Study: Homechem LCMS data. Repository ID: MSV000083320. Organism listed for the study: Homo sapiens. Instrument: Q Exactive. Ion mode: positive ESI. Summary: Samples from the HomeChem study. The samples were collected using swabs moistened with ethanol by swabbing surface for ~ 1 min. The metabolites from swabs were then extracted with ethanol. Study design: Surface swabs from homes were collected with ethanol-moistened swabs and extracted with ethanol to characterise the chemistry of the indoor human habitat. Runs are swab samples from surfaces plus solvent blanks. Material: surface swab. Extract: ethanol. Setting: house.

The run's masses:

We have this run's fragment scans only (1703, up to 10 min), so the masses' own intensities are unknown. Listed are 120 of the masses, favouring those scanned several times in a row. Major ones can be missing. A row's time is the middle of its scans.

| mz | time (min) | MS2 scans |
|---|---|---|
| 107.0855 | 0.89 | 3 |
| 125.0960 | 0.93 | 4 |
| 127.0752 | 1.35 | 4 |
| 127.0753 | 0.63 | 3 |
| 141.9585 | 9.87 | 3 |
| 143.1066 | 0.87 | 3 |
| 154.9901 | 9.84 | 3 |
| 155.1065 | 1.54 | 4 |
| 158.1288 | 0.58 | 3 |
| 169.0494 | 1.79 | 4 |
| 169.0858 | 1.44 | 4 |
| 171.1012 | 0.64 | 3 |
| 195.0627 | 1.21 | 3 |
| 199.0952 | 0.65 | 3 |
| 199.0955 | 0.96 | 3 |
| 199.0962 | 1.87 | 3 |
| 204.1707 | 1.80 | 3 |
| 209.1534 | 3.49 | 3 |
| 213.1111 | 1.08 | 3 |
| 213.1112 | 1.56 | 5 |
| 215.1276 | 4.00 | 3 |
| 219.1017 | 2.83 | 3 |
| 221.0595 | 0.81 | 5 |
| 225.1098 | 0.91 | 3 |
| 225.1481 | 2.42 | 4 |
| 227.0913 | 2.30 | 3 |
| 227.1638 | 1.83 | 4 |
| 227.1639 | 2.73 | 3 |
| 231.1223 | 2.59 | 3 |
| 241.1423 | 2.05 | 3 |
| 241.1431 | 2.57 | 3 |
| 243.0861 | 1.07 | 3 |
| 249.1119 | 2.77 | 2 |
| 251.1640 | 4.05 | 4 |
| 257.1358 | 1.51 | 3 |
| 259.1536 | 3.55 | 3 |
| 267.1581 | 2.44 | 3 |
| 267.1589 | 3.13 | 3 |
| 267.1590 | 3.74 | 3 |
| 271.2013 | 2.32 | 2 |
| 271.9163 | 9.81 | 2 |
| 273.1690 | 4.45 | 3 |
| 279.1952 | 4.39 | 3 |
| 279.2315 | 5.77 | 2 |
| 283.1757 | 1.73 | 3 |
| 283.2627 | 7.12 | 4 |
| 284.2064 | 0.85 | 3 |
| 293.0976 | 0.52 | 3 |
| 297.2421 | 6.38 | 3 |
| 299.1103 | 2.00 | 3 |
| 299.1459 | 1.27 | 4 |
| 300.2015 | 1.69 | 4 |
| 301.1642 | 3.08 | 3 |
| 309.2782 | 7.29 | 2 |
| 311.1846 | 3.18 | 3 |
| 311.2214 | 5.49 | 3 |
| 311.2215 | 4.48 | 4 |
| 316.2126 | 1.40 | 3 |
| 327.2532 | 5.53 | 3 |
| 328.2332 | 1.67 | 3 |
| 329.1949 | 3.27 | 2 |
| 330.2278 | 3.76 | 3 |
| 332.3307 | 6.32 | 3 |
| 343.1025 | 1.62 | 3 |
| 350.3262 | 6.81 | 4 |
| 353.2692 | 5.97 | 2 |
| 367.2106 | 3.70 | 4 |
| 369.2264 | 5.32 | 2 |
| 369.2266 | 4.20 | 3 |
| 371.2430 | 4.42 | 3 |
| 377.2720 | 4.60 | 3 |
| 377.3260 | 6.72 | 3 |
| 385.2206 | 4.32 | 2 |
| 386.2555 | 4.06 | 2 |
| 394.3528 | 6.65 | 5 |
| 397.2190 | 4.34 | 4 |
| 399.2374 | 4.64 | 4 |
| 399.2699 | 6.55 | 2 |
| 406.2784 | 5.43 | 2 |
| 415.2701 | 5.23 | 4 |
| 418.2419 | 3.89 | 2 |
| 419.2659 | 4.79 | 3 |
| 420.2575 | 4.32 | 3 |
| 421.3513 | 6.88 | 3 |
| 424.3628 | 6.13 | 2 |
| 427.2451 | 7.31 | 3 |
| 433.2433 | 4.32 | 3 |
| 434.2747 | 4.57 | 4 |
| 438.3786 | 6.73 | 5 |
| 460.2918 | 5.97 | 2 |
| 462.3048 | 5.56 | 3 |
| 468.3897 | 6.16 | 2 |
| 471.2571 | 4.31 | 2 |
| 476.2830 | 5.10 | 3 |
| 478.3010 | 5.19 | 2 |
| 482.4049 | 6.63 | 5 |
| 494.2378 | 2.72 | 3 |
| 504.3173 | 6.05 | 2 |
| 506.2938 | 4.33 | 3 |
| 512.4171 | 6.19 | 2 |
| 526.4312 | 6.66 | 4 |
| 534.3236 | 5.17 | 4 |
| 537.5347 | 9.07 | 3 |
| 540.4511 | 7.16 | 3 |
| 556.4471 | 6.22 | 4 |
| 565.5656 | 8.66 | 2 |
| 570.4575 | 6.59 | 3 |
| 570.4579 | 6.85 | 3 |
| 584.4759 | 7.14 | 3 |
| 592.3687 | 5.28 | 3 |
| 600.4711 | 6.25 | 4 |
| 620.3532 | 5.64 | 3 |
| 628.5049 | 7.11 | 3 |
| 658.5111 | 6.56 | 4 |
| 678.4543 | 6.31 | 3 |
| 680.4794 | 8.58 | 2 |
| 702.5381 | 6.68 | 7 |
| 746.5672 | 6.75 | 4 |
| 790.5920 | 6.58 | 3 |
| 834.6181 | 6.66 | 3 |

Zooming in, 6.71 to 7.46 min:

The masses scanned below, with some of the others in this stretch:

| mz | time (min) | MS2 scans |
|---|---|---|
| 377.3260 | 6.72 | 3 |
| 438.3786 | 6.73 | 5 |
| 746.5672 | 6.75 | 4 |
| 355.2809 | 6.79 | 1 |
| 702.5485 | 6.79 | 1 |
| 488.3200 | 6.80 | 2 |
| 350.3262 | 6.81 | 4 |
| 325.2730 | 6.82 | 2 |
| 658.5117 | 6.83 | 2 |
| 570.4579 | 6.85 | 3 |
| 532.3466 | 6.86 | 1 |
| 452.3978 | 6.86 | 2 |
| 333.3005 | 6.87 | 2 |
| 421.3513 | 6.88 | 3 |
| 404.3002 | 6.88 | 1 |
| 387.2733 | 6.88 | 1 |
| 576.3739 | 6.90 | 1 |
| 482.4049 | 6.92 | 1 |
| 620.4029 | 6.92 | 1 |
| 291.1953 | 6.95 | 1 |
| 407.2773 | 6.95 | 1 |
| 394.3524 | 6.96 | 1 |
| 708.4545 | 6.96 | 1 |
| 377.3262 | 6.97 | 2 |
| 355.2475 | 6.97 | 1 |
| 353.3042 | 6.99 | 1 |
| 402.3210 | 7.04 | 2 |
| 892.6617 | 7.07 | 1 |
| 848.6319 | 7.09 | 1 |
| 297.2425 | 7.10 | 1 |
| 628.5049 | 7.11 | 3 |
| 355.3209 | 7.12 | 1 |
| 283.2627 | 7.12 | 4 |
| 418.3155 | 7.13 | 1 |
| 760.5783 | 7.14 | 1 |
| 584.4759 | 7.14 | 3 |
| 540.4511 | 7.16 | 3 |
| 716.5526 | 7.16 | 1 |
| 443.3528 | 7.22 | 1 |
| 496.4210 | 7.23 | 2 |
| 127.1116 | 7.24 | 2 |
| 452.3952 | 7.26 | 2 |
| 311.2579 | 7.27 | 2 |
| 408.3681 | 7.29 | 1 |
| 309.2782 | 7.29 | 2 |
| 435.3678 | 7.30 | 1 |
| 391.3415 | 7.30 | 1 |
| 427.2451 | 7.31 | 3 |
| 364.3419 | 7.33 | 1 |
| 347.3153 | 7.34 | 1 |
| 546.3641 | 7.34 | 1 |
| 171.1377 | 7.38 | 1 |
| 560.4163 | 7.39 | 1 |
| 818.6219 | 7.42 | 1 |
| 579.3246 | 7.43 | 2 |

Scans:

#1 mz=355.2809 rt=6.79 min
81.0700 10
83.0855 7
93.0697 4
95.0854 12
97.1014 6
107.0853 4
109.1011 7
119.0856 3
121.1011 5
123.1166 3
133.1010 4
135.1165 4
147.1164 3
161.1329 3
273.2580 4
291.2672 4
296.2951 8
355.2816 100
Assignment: Likely formula C19H40O4 ([M+Na]+, ion C19H40NaO4+). Another ion of the same compound would help confirm this. Estimated probability 0.80.

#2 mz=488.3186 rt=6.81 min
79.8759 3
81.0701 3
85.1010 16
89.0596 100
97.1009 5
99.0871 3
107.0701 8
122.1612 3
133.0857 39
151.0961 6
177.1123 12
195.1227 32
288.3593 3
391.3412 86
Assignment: Best ion formula, uncertain: C23H47NNaO8+. Another ion of the same compound would help confirm this. Estimated probability 0.50.

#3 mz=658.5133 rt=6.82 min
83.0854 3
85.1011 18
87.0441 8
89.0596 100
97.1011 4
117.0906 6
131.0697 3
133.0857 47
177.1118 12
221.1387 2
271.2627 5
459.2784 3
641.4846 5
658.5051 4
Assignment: Tentatively C13-Alcohol-10-ethoxylate, CCCCCCCCCCCCCOCCOCCOCCOCCOCCOCCOCCOCCOCCOCCO or a related isomer (C33H68O11, [M+NH4]+). Estimated probability 0.52. Likely class: Organooxygen compounds.
Candidates for C33H68O11 [M+NH4]+, with the chance of each:
  C13-Alcohol-10-ethoxylate, CCCCCCCCCCCCCOCCOCCOCCOCCOCCOCCOCCOCCOCCOCCO: 0.41
  CC(C)CCCCCCCCCCOCCOCCOCCOCCOCCOCCOCCOCCOCCOCCO: 0.05
  not listed: 0.54

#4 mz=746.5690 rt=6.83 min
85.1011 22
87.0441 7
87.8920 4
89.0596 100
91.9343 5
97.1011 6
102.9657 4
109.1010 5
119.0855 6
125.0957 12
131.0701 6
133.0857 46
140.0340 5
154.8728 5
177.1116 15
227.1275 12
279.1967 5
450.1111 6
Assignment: Fragments with one fitting formula: 133.0857 C6H13O3+, 131.0701 C6H11O3+, 89.0596 C4H9O2+, 87.0441 C4H7O2+, 85.1011 C6H13+.

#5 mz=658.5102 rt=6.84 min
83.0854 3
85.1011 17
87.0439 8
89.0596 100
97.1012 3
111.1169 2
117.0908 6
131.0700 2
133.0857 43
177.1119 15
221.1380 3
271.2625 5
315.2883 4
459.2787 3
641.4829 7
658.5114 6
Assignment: Fragments: 177.1119 C8H17O4+, 133.0857 C6H13O3+, 89.0596 C4H9O2+, 85.1011 C6H13+. Tentatively C13-Alcohol-10-ethoxylate, CCCCCCCCCCCCCOCCOCCOCCOCCOCCOCCOCCOCCOCCOCCO or a related isomer (C33H68O11, [M+NH4]+). Estimated probability 0.52. Likely class: Organooxygen compounds.
Candidates for C33H68O11 [M+NH4]+, with the chance of each:
  C13-Alcohol-10-ethoxylate, CCCCCCCCCCCCCOCCOCCOCCOCCOCCOCCOCCOCCOCCOCCO: 0.41
  CC(C)CCCCCCCCCCOCCOCCOCCOCCOCCOCCOCCOCCOCCOCCO: 0.05
  not listed: 0.54

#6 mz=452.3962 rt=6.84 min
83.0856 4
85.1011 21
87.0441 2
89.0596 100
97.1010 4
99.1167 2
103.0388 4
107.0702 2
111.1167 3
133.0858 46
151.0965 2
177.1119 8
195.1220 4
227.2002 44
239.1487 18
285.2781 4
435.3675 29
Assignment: [M+NH4]+ of C24H50O6; probably CCCCCCCCCCCCCCOCCOCCOCCOCCOCCO or a near isomer. Estimated probability 0.71. Likely class: Organooxygen compounds.

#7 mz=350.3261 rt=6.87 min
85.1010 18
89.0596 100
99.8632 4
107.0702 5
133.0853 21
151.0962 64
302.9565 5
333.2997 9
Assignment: Appears at about the same time as scan 1, and the two masses fit one molecule, C19H40O4, as [M+Na]+ there and [M+NH4]+ here. Fragments: 333.2997 C19H41O4+, 151.0962 C6H15O4+, 107.0702 C4H11O3+, 85.1010 C6H13+. Tentatively 2-[2-(2-tridecoxyethoxy)ethoxy]ethanol, CCCCCCCCCCCCCOCCOCCOCCO or a related isomer (C19H40O4, [M+NH4]+). Estimated probability 0.56. Likely class: Organooxygen compounds.

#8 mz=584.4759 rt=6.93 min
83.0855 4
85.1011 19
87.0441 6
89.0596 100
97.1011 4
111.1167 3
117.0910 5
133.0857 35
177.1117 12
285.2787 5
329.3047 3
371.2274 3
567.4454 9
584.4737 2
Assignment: Assigned ions: 567.4454 C30H63O9+, 177.1117 C8H17O4+, 133.0857 C6H13O3+, 89.0596 C4H9O2+, 87.0441 C4H7O2+, 85.1011 C6H13+. Tentatively CCCCCCCCCCCCCCOCCOCCOCCOCCOCCOCCOCCOCCO or a related isomer (C30H62O9, [M+NH4]+). Estimated probability 0.65. Likely class: Organooxygen compounds.

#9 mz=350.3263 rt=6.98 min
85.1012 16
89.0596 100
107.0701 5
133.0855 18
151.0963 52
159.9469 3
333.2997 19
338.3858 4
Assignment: Appears at about the same time as scan 1, and the two masses fit one molecule, C19H40O4, as [M+Na]+ there and [M+NH4]+ here. Tentatively 2-[2-(2-tridecoxyethoxy)ethoxy]ethanol, CCCCCCCCCCCCCOCCOCCOCCO or a related isomer (C19H40O4, [M+NH4]+). Estimated probability 0.56. Likely class: Organooxygen compounds.

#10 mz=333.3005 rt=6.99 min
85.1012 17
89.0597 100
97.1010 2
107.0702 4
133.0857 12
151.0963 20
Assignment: Appears at about the same time as scan 7, and the two masses fit one molecule, C19H40O4, as [M+NH4]+ there and [M+H]+ here. Tentatively 2-[2-(2-tridecoxyethoxy)ethoxy]ethanol, CCCCCCCCCCCCCOCCOCCOCCO or a related isomer (C19H40O4, [M+H]+). Estimated probability 0.62. Likely class: Organooxygen compounds.

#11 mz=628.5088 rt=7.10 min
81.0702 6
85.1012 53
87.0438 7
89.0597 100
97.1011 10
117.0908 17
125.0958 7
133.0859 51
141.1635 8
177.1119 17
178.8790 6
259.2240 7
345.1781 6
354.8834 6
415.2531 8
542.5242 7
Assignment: Fragments with one fitting formula: 133.0859 C6H13O3+, 117.0908 C6H13O2+, 97.1011 C7H13+, 89.0597 C4H9O2+, 85.1012 C6H13+.

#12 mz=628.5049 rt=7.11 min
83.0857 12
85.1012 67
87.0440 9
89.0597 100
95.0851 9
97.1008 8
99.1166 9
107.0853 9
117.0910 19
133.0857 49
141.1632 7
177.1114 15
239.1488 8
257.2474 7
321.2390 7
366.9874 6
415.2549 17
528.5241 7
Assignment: Fragments with one fitting formula: 133.0857 C6H13O3+, 117.0910 C6H13O2+, 89.0597 C4H9O2+, 85.1012 C6H13+, 83.0857 C6H11+.

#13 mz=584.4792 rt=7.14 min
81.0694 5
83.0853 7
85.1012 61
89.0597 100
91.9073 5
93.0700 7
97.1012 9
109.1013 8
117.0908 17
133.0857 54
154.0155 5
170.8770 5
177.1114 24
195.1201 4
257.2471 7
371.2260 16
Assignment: Fragments with one fitting formula: 133.0857 C6H13O3+, 117.0908 C6H13O2+, 97.1012 C7H13+, 89.0597 C4H9O2+, 85.1012 C6H13+.

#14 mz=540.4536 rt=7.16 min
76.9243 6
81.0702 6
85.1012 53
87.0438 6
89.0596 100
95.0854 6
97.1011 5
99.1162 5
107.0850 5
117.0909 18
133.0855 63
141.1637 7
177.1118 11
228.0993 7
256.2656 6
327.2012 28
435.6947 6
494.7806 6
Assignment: Fragments with one fitting formula: 141.1637 C10H21+, 117.0909 C6H13O2+, 95.0854 C7H11+, 89.0596 C4H9O2+, 85.1012 C6H13+.

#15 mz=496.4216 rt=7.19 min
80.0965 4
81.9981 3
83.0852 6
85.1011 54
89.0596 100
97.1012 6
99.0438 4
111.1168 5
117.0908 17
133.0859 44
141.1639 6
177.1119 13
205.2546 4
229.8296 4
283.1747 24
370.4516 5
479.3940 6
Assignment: Likely formula C26H54O7 ([M+NH4]+, ion C26H58NO7+). This scan alone may not settle the call. Estimated probability 0.84.
Candidates for C26H54O7 [M+NH4]+, with the chance of each:
  3,6,9,12,15,18-Hexaoxadotriacontan-1-ol, CCCCCCCCCCCCCCOCCOCCOCCOCCOCCOCCO: 0.28
  CCCCCCCCCCCCC(C)OCCOCCOCCOCCOCCOCCO (in silico): 0.05
  not listed: 0.67

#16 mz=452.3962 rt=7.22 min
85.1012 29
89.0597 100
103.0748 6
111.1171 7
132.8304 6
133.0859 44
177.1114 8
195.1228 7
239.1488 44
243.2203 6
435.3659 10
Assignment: [M+NH4]+ of C24H50O6; probably CCCCCCCCCCCCCCOCCOCCOCCOCCOCCO or a near isomer. Estimated probability 0.73. Likely class: Organooxygen compounds.

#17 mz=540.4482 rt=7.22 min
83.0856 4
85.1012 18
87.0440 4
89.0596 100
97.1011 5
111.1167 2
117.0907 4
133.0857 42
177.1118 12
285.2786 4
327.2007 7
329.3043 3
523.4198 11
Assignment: Fragment formulas: 523.4198 C28H59O8+, 327.2007 C14H31O8+, 85.1012 C6H13+. Tentatively CCCCCCCCCCCCCCOCCOCCOCCOCCOCCOCCOCCO or a related isomer (C28H58O8, [M+NH4]+). Estimated probability 0.53. Likely class: Organooxygen compounds.

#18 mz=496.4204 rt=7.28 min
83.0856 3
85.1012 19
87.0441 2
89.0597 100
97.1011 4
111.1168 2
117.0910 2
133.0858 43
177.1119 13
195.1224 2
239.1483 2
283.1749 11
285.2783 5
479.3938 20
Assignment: Tentatively 3,6,9,12,15,18-Hexaoxadotriacontan-1-ol, CCCCCCCCCCCCCCOCCOCCOCCOCCOCCOCCO or a related isomer (C26H54O7, [M+NH4]+). Estimated probability 0.59. Likely class: Organooxygen compounds.

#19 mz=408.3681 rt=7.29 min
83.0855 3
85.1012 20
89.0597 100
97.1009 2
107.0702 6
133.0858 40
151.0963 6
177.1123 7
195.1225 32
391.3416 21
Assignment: Assigned ions: 391.3416 C22H47O5+, 195.1225 C8H19O5+, 151.0963 C6H15O4+, 85.1012 C6H13+. Tentatively 2-[2-[2-(2-tetradecoxyethoxy)ethoxy]ethoxy]ethanol, CCCCCCCCCCCCCCOCCOCCOCCOCCO or a related isomer (C22H46O5, [M+NH4]+). Estimated probability 0.69. Likely class: Organooxygen compounds.

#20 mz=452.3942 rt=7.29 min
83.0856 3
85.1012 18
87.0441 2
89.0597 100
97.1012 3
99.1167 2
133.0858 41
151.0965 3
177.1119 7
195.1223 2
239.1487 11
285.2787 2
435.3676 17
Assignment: Assigned ions: 435.3676 C24H51O6+, 239.1487 C10H23O6+, 85.1012 C6H13+. Tentatively CCCCCCCCCCCCCCOCCOCCOCCOCCOCCO or a related isomer (C24H50O6, [M+NH4]+). Estimated probability 0.54. Likely class: Organooxygen compounds.

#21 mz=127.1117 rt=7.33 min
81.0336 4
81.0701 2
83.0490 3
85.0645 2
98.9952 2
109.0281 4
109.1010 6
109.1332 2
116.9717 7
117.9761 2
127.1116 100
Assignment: Likely formula C8H14O ([M+H]+, ion C8H15O+).

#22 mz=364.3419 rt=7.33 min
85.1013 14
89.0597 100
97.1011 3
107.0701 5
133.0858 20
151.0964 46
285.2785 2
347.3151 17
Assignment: Tentatively 2-[2-(2-tetradecoxyethoxy)ethoxy]ethanol, CCCCCCCCCCCCCCOCCOCCOCCO or a related isomer (C20H42O4, [M+NH4]+). Estimated probability 0.61. Likely class: Organooxygen compounds.

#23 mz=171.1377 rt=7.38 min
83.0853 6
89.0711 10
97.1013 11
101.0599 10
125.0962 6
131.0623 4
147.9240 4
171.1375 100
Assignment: Likely formula C10H18O2 ([M+H]+, ion C10H19O2+). This scan alone may not settle the call. Estimated probability 0.86.
Candidates for C10H18O2 [M+H]+, with the chance of each:
  1-hydroxydec-3-en-2-one, CCCCCCC=CC(=O)CO: 0.36
  not listed: 0.64

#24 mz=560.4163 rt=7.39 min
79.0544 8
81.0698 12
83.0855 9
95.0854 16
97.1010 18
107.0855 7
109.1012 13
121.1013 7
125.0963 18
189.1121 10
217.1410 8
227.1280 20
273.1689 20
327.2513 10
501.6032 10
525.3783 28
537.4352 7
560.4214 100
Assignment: Tentative formulas, best first: C30H58NO8+ 0.37. Losses from the precursor: H2O + NH3 to 525.3783. Fragments with one fitting formula: 109.1012 C8H13+, 97.1010 C7H13+, 95.0854 C7H11+, 83.0855 C6H11+, 81.0698 C6H9+.

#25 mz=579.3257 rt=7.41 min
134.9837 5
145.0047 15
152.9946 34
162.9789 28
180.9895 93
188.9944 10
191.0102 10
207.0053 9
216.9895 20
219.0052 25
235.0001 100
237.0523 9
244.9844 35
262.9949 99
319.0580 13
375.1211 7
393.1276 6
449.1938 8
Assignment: Peaks explained: 262.9949 C8H8O8P+, 244.9844 C8H6O7P+, 235.0001 C7H8O7P+, 180.9895 C4H6O6P+. Best ion formula, uncertain: C28H52O10P+. Estimated probability 0.67.

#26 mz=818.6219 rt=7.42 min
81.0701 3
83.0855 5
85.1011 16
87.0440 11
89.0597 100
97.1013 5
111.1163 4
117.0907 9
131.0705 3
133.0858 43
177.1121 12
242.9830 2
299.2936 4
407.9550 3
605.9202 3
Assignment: Tentatively CCCCCCCCCCCCCCCOCCOCCOCCOCCOCCOCCOCCOCCOCCOCCOCCOCCOCCO or a related isomer (C41H84O14, [M+NH4]+). Estimated probability 0.50.

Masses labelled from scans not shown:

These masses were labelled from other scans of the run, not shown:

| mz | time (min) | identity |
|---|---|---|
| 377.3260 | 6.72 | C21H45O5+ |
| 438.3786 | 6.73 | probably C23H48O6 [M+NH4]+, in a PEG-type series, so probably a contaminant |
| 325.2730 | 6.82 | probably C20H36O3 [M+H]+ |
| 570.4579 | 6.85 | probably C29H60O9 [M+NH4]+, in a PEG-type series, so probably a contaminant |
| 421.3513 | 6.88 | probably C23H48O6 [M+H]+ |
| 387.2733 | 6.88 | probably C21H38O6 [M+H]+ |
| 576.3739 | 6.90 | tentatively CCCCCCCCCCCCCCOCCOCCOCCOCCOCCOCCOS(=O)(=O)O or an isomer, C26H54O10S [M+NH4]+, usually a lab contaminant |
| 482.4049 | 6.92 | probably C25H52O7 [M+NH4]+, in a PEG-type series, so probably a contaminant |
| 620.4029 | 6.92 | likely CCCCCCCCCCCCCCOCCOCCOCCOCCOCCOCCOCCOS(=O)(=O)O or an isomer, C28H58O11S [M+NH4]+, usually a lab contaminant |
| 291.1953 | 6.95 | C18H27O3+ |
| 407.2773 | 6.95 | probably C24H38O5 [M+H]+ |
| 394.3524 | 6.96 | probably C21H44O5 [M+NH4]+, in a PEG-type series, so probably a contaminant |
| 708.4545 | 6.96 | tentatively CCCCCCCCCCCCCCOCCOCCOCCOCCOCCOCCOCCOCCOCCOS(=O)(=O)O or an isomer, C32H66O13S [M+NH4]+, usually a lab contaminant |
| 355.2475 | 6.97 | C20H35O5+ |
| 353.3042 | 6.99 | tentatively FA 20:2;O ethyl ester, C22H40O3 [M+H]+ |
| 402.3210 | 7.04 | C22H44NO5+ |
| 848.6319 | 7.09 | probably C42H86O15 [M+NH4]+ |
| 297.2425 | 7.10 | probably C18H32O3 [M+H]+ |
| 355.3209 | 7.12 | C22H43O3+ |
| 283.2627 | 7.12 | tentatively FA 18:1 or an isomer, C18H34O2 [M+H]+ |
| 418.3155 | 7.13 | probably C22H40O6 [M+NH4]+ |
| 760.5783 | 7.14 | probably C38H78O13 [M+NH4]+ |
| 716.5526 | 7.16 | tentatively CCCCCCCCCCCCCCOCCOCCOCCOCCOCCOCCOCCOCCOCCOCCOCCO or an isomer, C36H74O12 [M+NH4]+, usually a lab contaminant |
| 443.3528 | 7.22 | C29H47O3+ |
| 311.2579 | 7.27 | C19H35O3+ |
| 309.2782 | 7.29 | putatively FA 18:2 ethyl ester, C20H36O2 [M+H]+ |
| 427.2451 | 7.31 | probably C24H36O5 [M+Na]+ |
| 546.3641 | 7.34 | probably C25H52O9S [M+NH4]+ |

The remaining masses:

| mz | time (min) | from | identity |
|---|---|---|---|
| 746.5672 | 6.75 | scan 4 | not assigned |
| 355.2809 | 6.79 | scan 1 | probably C19H40O4 [M+Na]+ |
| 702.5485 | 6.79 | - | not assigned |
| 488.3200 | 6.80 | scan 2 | tentatively C23H47NNaO8+ |
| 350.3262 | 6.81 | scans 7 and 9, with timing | probably [M+NH4]+ of the molecule that gives 333.3005 (tentatively 2-[2-(2-tridecoxyethoxy)ethoxy]ethanol or an isomer), usually a lab contaminant |
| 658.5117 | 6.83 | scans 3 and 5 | tentatively C13-Alcohol-10-ethoxylate or an isomer, C33H68O11 [M+NH4]+, usually a lab contaminant |
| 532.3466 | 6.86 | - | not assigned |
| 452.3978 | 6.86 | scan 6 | likely CCCCCCCCCCCCCCOCCOCCOCCOCCOCCO or an isomer, C24H50O6 [M+NH4]+, usually a lab contaminant |
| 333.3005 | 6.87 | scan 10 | tentatively 2-[2-(2-tridecoxyethoxy)ethoxy]ethanol or an isomer, C19H40O4 [M+H]+, usually a lab contaminant |
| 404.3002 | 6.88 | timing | probably [M+NH4]+ of the molecule that gives 387.2733 (C21H38O6) |
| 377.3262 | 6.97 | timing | probably [M+H]+ of the molecule that gives 394.3524 (C21H44O5), in a PEG-type series, so probably a contaminant |
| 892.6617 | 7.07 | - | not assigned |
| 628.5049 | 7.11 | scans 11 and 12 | not assigned |
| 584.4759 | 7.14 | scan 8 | tentatively CCCCCCCCCCCCCCOCCOCCOCCOCCOCCOCCOCCOCCO or an isomer, C30H62O9 [M+NH4]+, usually a lab contaminant |
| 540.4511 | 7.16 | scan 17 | tentatively CCCCCCCCCCCCCCOCCOCCOCCOCCOCCOCCOCCO or an isomer, C28H58O8 [M+NH4]+, usually a lab contaminant |
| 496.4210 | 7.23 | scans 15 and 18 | tentatively 3,6,9,12,15,18-Hexaoxadotriacontan-1-ol or an isomer, C26H54O7 [M+NH4]+, usually a lab contaminant |
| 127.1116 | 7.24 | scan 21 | probably C8H14O [M+H]+ |
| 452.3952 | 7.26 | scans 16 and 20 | likely CCCCCCCCCCCCCCOCCOCCOCCOCCOCCO or an isomer, C24H50O6 [M+NH4]+, usually a lab contaminant |
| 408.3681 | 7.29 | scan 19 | tentatively 2-[2-[2-(2-tetradecoxyethoxy)ethoxy]ethoxy]ethanol or an isomer, C22H46O5 [M+NH4]+, usually a lab contaminant |
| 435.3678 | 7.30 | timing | probably [M+H]+ of the molecule that gives 452.3952 (likely CCCCCCCCCCCCCCOCCOCCOCCOCCOCCO or an isomer), usually a lab contaminant |
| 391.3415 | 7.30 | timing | probably [M+H]+ of the molecule that gives 408.3681 (C22H46O5), usually a lab contaminant |
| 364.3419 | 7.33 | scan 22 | tentatively 2-[2-(2-tetradecoxyethoxy)ethoxy]ethanol or an isomer, C20H42O4 [M+NH4]+, usually a lab contaminant |
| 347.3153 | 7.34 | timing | probably [M+H]+ of the molecule that gives 364.3419 (tentatively 2-[2-(2-tetradecoxyethoxy)ethoxy]ethanol or an isomer), usually a lab contaminant |
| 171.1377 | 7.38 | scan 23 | probably C10H18O2 [M+H]+ |
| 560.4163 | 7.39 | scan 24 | not assigned |
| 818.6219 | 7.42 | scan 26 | tentatively CCCCCCCCCCCCCCCOCCOCCOCCOCCOCCOCCOCCOCCOCCOCCOCCOCCOCCO or an isomer, C41H84O14 [M+NH4]+, usually a lab contaminant |
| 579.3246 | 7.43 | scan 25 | tentatively C28H52O10P+ |

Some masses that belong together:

- At 6.87 min, 2 masses probably come from one molecule, tentatively 2-[2-(2-tridecoxyethoxy)ethoxy]ethanol or an isomer (C19H40O4), usually a lab contaminant: 333.3005 [M+H]+ and 350.3262 [M+NH4]+.
- At 6.88 min, 2 masses probably come from one molecule, C21H38O6: 387.2733 [M+H]+ and 404.3002 [M+NH4]+.
- At 6.96 min, 2 masses probably come from one molecule, C21H44O5, in a PEG-type series, so probably a contaminant: 394.3524 [M+NH4]+ and 377.3262 [M+H]+.
- At 7.26 min, 2 masses probably come from one molecule, likely CCCCCCCCCCCCCCOCCOCCOCCOCCOCCO or an isomer (C24H50O6), usually a lab contaminant: 452.3952 [M+NH4]+ and 435.3678 [M+H]+.
- At 7.29 min, 2 masses probably come from one molecule, tentatively 2-[2-[2-(2-tetradecoxyethoxy)ethoxy]ethoxy]ethanol or an isomer (C22H46O5), usually a lab contaminant: 408.3681 [M+NH4]+ and 391.3415 [M+H]+.
- At 7.33 min, 2 masses probably come from one molecule, tentatively 2-[2-(2-tetradecoxyethoxy)ethoxy]ethanol or an isomer (C20H42O4), usually a lab contaminant: 364.3419 [M+NH4]+ and 347.3153 [M+H]+.